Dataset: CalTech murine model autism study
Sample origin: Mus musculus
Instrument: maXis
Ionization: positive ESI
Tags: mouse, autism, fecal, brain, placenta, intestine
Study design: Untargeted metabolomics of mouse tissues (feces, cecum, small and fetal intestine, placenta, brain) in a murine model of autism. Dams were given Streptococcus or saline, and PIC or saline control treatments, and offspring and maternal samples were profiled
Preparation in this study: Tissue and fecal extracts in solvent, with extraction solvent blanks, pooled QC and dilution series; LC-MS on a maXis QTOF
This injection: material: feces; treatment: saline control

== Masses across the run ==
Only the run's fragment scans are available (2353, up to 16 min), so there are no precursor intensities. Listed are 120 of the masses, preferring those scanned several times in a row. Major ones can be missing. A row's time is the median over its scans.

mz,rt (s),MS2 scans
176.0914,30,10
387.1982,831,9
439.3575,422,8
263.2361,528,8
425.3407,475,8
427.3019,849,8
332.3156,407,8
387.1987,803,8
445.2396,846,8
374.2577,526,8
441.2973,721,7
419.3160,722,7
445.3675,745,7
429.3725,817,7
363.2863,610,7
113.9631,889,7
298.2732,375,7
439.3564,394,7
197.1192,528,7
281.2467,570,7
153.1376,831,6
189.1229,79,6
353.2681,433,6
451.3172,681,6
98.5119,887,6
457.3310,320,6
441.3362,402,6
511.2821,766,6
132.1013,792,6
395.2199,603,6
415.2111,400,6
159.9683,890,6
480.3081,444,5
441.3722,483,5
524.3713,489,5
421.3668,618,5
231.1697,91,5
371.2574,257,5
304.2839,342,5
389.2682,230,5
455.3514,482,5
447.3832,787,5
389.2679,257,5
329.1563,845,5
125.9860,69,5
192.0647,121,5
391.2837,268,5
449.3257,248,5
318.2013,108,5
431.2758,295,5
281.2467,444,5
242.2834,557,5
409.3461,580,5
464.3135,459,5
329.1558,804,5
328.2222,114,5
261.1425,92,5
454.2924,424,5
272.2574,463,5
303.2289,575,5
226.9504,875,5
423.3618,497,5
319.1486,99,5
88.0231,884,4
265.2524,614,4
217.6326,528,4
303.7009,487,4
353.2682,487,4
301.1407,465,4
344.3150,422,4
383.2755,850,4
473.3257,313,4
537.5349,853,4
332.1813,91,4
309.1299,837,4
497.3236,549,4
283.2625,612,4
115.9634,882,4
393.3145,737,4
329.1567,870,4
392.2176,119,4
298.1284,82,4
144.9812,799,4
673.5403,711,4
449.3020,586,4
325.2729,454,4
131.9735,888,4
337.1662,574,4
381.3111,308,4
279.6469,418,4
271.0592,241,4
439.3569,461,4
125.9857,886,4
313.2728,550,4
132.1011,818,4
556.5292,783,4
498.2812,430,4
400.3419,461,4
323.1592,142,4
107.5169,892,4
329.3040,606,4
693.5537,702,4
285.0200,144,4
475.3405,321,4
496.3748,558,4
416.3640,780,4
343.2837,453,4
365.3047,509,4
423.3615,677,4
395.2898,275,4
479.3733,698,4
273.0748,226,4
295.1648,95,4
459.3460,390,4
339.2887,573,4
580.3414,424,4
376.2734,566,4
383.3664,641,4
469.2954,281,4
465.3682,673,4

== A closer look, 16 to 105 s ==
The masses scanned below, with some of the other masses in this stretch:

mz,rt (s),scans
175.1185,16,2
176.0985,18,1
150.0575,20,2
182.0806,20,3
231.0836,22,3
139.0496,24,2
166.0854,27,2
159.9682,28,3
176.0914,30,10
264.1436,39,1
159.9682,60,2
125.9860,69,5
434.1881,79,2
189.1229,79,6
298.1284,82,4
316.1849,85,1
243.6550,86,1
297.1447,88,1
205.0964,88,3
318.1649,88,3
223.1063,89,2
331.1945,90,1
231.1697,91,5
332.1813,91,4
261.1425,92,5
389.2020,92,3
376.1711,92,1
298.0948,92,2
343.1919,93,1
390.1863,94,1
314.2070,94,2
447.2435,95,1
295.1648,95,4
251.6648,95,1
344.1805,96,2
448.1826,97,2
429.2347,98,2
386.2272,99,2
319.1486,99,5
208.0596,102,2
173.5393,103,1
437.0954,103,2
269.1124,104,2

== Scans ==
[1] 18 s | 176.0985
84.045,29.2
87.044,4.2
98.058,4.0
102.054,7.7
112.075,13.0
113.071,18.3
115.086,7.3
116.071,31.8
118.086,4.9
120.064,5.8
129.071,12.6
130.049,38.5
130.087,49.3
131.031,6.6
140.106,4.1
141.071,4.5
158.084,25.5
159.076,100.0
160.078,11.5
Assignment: Small ions: 115.086 C5H11N2O+. No confident formula. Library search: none.

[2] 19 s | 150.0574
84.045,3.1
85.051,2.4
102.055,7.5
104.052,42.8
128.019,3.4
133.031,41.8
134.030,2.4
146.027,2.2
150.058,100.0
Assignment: Losses from the precursor: NH3 to 133.031, CH2O2 to 104.052, CH4S to 102.055. [M+H]+ of C5H11NO2S; best candidate, uncertain: Methionine, CSCCC(N)C(=O)O. A better scan would help confirm this.
Possible structures for C5H11NO2S [M+H]+ (probability): Methionine, CSCCC(N)C(=O)O, p=0.65; not listed, p=0.35

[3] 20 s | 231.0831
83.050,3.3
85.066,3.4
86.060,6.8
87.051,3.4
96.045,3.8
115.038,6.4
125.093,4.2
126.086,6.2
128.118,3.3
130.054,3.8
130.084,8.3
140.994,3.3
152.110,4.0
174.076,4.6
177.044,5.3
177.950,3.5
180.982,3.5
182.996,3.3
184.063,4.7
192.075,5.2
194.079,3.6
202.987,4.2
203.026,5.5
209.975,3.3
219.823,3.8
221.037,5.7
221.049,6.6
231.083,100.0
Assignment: Ion formula probably C8H16NaO6+. This ion alone may not settle the call.

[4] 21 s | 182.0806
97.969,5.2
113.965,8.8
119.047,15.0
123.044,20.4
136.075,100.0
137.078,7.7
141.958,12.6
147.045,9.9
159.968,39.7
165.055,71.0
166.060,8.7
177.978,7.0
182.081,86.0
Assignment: Losses from the precursor: CH2O2 to 136.075. Composition C9H12NO3+; not identified further. A better scan would help confirm this.

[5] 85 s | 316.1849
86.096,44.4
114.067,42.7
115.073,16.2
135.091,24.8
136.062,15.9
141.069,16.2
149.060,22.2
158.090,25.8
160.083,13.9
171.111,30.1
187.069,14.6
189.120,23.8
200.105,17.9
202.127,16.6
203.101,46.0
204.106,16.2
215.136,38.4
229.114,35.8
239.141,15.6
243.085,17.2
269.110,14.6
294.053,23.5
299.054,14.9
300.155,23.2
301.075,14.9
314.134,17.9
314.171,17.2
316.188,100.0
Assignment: Small ions: 141.069 C11H9+, 135.091 C8H11N2+, 86.096 C5H12N+. No confident formula. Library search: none.

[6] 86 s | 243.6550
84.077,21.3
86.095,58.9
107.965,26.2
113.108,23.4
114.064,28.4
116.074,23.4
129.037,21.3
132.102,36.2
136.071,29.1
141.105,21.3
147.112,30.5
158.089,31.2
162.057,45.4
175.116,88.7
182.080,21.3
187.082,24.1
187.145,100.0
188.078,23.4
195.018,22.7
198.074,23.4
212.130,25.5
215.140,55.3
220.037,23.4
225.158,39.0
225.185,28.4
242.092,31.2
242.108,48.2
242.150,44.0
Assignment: No confident formula. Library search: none.

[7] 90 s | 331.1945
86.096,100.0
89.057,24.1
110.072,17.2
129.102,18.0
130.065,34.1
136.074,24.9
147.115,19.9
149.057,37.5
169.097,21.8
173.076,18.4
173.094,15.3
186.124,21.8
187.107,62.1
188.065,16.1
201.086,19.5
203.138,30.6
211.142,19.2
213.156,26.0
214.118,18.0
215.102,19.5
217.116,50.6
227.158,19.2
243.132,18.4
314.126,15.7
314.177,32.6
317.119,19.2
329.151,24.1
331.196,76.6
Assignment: Small ions: 129.102 C6H13N2O+, 86.096 C5H12N+. No confident formula. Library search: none.

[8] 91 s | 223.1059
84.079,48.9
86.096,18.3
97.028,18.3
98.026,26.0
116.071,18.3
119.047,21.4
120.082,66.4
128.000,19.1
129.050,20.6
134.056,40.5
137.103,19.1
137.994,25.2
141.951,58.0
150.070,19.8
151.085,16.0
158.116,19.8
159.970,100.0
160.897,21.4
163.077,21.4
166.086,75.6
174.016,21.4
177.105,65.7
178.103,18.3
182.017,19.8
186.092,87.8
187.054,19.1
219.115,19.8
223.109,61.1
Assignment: Small ions: 116.071 C5H10NO2+, 97.028 C5H5O2+, 86.096 C5H12N+. No confident formula. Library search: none.

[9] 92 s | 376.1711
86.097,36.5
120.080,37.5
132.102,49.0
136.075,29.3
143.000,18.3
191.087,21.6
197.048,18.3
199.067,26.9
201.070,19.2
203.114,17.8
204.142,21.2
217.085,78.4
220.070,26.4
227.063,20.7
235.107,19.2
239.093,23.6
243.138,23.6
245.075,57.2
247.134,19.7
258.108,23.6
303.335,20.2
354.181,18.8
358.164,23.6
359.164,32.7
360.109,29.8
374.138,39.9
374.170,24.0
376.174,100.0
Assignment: Small ions: 136.075 C8H10NO+, 132.102 C6H14NO2+, 120.080 C8H10N+. No confident formula. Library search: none.

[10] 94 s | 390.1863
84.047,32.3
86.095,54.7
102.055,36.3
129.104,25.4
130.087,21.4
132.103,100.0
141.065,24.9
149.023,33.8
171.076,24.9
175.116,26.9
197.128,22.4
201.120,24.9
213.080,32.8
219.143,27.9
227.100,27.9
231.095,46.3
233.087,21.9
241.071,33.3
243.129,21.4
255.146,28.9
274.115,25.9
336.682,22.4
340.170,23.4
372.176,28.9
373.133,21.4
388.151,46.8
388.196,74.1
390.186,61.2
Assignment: Losses from the precursor: H2O to 372.176. Ion formula probably C16H28N3O8+. The call may need more than this one scan.

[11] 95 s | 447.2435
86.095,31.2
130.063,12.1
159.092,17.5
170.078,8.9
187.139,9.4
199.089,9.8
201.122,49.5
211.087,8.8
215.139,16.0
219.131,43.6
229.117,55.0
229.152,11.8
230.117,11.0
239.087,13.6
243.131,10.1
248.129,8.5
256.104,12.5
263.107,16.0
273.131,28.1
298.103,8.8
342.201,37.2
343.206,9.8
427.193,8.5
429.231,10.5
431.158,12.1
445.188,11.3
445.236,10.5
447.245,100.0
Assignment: Ion formula probably C19H35N4O8+.
Possible structures for C19H34N4O8 [M+H]+ (probability): Asp-Leu-Leu-Ser, CC(C)CC(NC(=O)C(N)CC(=O)O)C(=O)NC(CC(C)C)C(=O)NC(CO)C(=O)O, p=0.21; not listed, p=0.79

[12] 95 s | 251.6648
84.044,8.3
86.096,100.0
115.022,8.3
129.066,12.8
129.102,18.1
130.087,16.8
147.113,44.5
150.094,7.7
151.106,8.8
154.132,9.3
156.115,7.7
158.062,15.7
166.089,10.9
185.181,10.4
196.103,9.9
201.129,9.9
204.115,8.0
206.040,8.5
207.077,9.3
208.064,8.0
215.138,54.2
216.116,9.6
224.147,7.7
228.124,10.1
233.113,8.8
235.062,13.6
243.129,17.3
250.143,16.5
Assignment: No confident formula. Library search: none.

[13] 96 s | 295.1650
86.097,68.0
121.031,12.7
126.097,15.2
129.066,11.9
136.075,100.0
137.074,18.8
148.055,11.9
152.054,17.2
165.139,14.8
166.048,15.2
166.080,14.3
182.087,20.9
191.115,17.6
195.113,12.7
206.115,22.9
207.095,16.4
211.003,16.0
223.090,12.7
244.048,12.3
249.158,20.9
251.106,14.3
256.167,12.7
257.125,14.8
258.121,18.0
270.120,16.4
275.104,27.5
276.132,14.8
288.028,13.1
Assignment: Small ions: 136.075 C8H10NO+, 129.066 C5H9N2O2+. No confident formula. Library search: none.

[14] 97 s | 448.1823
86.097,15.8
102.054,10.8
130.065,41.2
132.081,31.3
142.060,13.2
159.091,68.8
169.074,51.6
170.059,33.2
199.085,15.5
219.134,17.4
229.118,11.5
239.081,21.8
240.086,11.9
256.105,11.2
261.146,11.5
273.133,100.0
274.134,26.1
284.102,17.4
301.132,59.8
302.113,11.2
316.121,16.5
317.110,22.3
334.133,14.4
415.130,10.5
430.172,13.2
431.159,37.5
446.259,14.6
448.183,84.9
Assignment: Losses from the precursor: H2O to 430.172. Fragment formulas: 159.091 C10H11N2+, 130.065 C9H8N+. Ion formula probably C20H26N5O7+.
Possible structures for C20H25N5O7 [M+H]+ (probability): NC(=O)CC(NC(=O)C(N)Cc1c[nH]c2ccccc12)C(=O)NC(CCC(=O)O)C(=O)O, p=0.21; NC(=O)CC(N)C(=O)NC(Cc1c[nH]c2ccccc12)C(=O)NC(CCC(=O)O)C(=O)O, p=0.08; NC(=O)CC(NC(=O)C(CCC(=O)O)NC(=O)C(N)Cc1c[nH]c2ccccc12)C(=O)O, p=0.03; not listed, p=0.68

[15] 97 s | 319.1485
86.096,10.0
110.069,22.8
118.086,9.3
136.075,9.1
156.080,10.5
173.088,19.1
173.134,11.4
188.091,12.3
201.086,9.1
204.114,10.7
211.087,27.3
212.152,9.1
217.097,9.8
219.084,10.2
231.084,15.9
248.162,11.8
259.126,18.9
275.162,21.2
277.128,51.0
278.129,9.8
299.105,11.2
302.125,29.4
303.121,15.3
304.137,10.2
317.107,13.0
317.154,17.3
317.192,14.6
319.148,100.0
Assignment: Losses from the precursor: C2H4O2 to 259.126. Small ions: 156.080 C11H10N+, 136.075 C8H10NO+, 118.086 C5H12NO2+, 86.096 C5H12N+. No confident formula. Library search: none.

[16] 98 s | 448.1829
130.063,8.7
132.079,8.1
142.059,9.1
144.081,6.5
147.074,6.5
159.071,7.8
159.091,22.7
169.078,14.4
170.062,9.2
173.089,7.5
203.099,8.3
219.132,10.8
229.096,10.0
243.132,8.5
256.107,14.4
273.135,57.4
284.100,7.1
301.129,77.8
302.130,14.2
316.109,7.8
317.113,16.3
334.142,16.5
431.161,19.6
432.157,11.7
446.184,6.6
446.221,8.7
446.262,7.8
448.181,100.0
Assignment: Ion formula probably C20H26N5O7+. A better scan would help confirm this.
Possible structures for C20H25N5O7 [M+H]+ (probability): NC(=O)CC(NC(=O)C(N)Cc1c[nH]c2ccccc12)C(=O)NC(CCC(=O)O)C(=O)O, p=0.15; NC(=O)CC(N)C(=O)NC(Cc1c[nH]c2ccccc12)C(=O)NC(CCC(=O)O)C(=O)O, p=0.06; not listed, p=0.79

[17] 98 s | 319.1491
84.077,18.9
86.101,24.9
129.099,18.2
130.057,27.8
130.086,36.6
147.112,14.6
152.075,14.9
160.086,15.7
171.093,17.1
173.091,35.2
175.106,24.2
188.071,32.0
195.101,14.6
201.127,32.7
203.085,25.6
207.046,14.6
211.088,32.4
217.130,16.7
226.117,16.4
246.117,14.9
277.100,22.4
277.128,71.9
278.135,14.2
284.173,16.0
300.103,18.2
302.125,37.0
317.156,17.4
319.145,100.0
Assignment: Losses from the precursor: C6H10O4 to 173.091. Small ions: 173.091 C7H13N2O3+, 160.086 C9H10N3+, 147.112 C6H15N2O2+, 130.086 C6H12NO2+. No confident formula. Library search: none.

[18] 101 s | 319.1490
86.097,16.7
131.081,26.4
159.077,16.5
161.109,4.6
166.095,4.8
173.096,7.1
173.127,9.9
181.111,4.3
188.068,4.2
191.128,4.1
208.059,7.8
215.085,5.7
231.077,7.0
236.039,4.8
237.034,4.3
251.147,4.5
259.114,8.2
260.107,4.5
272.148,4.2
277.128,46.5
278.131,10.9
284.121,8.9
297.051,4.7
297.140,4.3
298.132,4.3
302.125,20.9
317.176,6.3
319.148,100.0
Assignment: Small ions: 131.081 C5H11N2O2+, 86.097 C5H12N+. No confident formula. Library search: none.

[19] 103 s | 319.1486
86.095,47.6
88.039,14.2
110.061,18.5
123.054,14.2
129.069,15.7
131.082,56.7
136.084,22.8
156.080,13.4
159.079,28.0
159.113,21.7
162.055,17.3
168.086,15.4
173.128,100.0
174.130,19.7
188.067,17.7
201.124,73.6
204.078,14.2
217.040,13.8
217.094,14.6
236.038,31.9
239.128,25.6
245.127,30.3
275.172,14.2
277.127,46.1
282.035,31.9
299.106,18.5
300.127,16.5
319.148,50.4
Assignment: Small ions: 173.128 C8H17N2O2+, 159.113 C7H15N2O2+, 156.080 C11H10N+, 129.069 C10H9+, 88.039 C3H6NO2+. No confident formula. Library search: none.

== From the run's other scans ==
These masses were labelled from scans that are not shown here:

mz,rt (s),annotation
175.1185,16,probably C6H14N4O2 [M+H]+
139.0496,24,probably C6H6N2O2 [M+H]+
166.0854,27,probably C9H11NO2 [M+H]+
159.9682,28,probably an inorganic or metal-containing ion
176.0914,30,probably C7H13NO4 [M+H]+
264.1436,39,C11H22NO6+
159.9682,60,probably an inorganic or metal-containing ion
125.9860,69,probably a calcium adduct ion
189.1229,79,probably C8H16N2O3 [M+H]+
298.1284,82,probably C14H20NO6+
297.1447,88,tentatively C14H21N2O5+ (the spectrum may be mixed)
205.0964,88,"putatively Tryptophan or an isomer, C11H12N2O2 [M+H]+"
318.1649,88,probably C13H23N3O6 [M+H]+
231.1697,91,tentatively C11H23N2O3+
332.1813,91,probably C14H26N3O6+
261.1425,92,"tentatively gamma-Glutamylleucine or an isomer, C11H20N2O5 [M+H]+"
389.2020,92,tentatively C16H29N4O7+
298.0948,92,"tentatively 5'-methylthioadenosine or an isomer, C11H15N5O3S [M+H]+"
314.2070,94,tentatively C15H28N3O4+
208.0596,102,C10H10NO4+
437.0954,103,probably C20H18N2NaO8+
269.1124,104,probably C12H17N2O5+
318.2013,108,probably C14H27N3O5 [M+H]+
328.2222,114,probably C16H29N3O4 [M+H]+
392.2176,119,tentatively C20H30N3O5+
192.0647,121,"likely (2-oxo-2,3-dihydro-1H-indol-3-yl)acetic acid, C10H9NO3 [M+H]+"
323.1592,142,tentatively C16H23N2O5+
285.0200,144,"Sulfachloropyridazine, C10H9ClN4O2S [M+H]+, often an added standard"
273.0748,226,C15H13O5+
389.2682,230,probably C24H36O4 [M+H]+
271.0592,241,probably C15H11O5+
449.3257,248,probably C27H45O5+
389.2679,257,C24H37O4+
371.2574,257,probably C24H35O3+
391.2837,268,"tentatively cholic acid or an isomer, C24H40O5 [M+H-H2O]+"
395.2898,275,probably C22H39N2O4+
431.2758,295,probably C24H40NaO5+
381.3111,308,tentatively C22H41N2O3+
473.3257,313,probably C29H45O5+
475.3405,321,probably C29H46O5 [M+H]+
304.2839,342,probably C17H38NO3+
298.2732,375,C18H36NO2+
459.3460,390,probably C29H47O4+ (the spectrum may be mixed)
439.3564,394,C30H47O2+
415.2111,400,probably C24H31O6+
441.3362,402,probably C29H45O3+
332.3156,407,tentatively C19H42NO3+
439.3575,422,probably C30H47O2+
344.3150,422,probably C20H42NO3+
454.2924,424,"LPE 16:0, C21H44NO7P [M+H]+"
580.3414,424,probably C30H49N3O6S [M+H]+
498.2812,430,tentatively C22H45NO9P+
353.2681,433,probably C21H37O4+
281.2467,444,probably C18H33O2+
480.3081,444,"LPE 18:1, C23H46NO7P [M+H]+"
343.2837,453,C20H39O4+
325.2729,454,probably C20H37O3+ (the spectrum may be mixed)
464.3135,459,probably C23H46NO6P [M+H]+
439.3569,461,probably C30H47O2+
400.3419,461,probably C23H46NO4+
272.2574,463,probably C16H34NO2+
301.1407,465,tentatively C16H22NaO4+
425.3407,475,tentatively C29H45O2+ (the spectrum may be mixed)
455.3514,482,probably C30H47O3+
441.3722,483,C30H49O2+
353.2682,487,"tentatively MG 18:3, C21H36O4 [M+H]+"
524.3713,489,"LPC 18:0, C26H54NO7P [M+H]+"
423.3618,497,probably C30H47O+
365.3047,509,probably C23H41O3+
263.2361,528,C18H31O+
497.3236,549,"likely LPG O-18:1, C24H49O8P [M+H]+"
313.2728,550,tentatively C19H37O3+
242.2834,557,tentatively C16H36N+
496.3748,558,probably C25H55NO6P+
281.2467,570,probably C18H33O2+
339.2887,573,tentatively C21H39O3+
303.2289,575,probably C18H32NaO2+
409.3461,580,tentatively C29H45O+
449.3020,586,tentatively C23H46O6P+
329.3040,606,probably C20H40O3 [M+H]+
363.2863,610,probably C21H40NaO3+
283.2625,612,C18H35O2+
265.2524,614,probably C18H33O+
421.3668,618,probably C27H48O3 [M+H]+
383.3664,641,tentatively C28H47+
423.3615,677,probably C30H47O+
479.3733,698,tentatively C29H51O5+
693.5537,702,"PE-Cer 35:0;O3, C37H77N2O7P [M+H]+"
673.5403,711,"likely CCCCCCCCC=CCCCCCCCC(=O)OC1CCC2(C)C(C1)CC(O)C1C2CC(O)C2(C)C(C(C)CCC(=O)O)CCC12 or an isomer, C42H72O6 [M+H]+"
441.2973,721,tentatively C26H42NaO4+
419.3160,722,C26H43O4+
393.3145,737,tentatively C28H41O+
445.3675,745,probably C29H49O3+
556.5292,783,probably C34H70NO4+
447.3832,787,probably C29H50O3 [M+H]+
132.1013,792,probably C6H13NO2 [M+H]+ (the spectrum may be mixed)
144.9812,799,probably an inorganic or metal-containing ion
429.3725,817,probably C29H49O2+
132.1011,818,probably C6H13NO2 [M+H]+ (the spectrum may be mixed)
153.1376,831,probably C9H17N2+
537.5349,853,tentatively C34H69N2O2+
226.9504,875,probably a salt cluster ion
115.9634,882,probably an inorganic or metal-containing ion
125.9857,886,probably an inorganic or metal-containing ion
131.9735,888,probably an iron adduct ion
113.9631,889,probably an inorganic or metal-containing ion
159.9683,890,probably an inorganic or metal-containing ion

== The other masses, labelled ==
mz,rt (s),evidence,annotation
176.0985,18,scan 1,unknown
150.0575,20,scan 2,"tentatively Methionine, C5H11NO2S [M+H]+"
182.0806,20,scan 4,probably C9H12NO3+
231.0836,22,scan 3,tentatively C8H16NaO6+
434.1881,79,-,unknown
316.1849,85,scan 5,unknown
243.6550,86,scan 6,unknown
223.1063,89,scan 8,unknown
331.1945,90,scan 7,unknown
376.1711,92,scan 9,unknown
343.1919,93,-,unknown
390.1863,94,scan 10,tentatively C16H28N3O8+
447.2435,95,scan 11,tentatively C19H35N4O8+
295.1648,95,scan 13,unknown
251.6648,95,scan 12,unknown
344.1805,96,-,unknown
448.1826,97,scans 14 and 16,tentatively C20H26N5O7+
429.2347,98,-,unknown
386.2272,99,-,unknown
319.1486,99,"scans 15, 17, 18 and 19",unknown
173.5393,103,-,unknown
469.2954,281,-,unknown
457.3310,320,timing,probably [M+H-H2O]+ of the molecule that gives 475.3405 (C29H46O5)
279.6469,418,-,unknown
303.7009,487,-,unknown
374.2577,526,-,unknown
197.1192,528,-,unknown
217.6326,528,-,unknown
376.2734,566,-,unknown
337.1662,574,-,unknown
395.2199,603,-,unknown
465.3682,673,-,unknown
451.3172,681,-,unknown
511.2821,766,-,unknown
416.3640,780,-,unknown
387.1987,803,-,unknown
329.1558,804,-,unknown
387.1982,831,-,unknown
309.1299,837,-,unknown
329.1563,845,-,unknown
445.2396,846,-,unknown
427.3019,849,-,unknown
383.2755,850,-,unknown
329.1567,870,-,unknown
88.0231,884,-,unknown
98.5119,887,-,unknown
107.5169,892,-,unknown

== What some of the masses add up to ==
- At 321 s, 2 masses probably come from one molecule, C29H46O5: 475.3405 [M+H]+ and 457.3310 [M+H-H2O]+.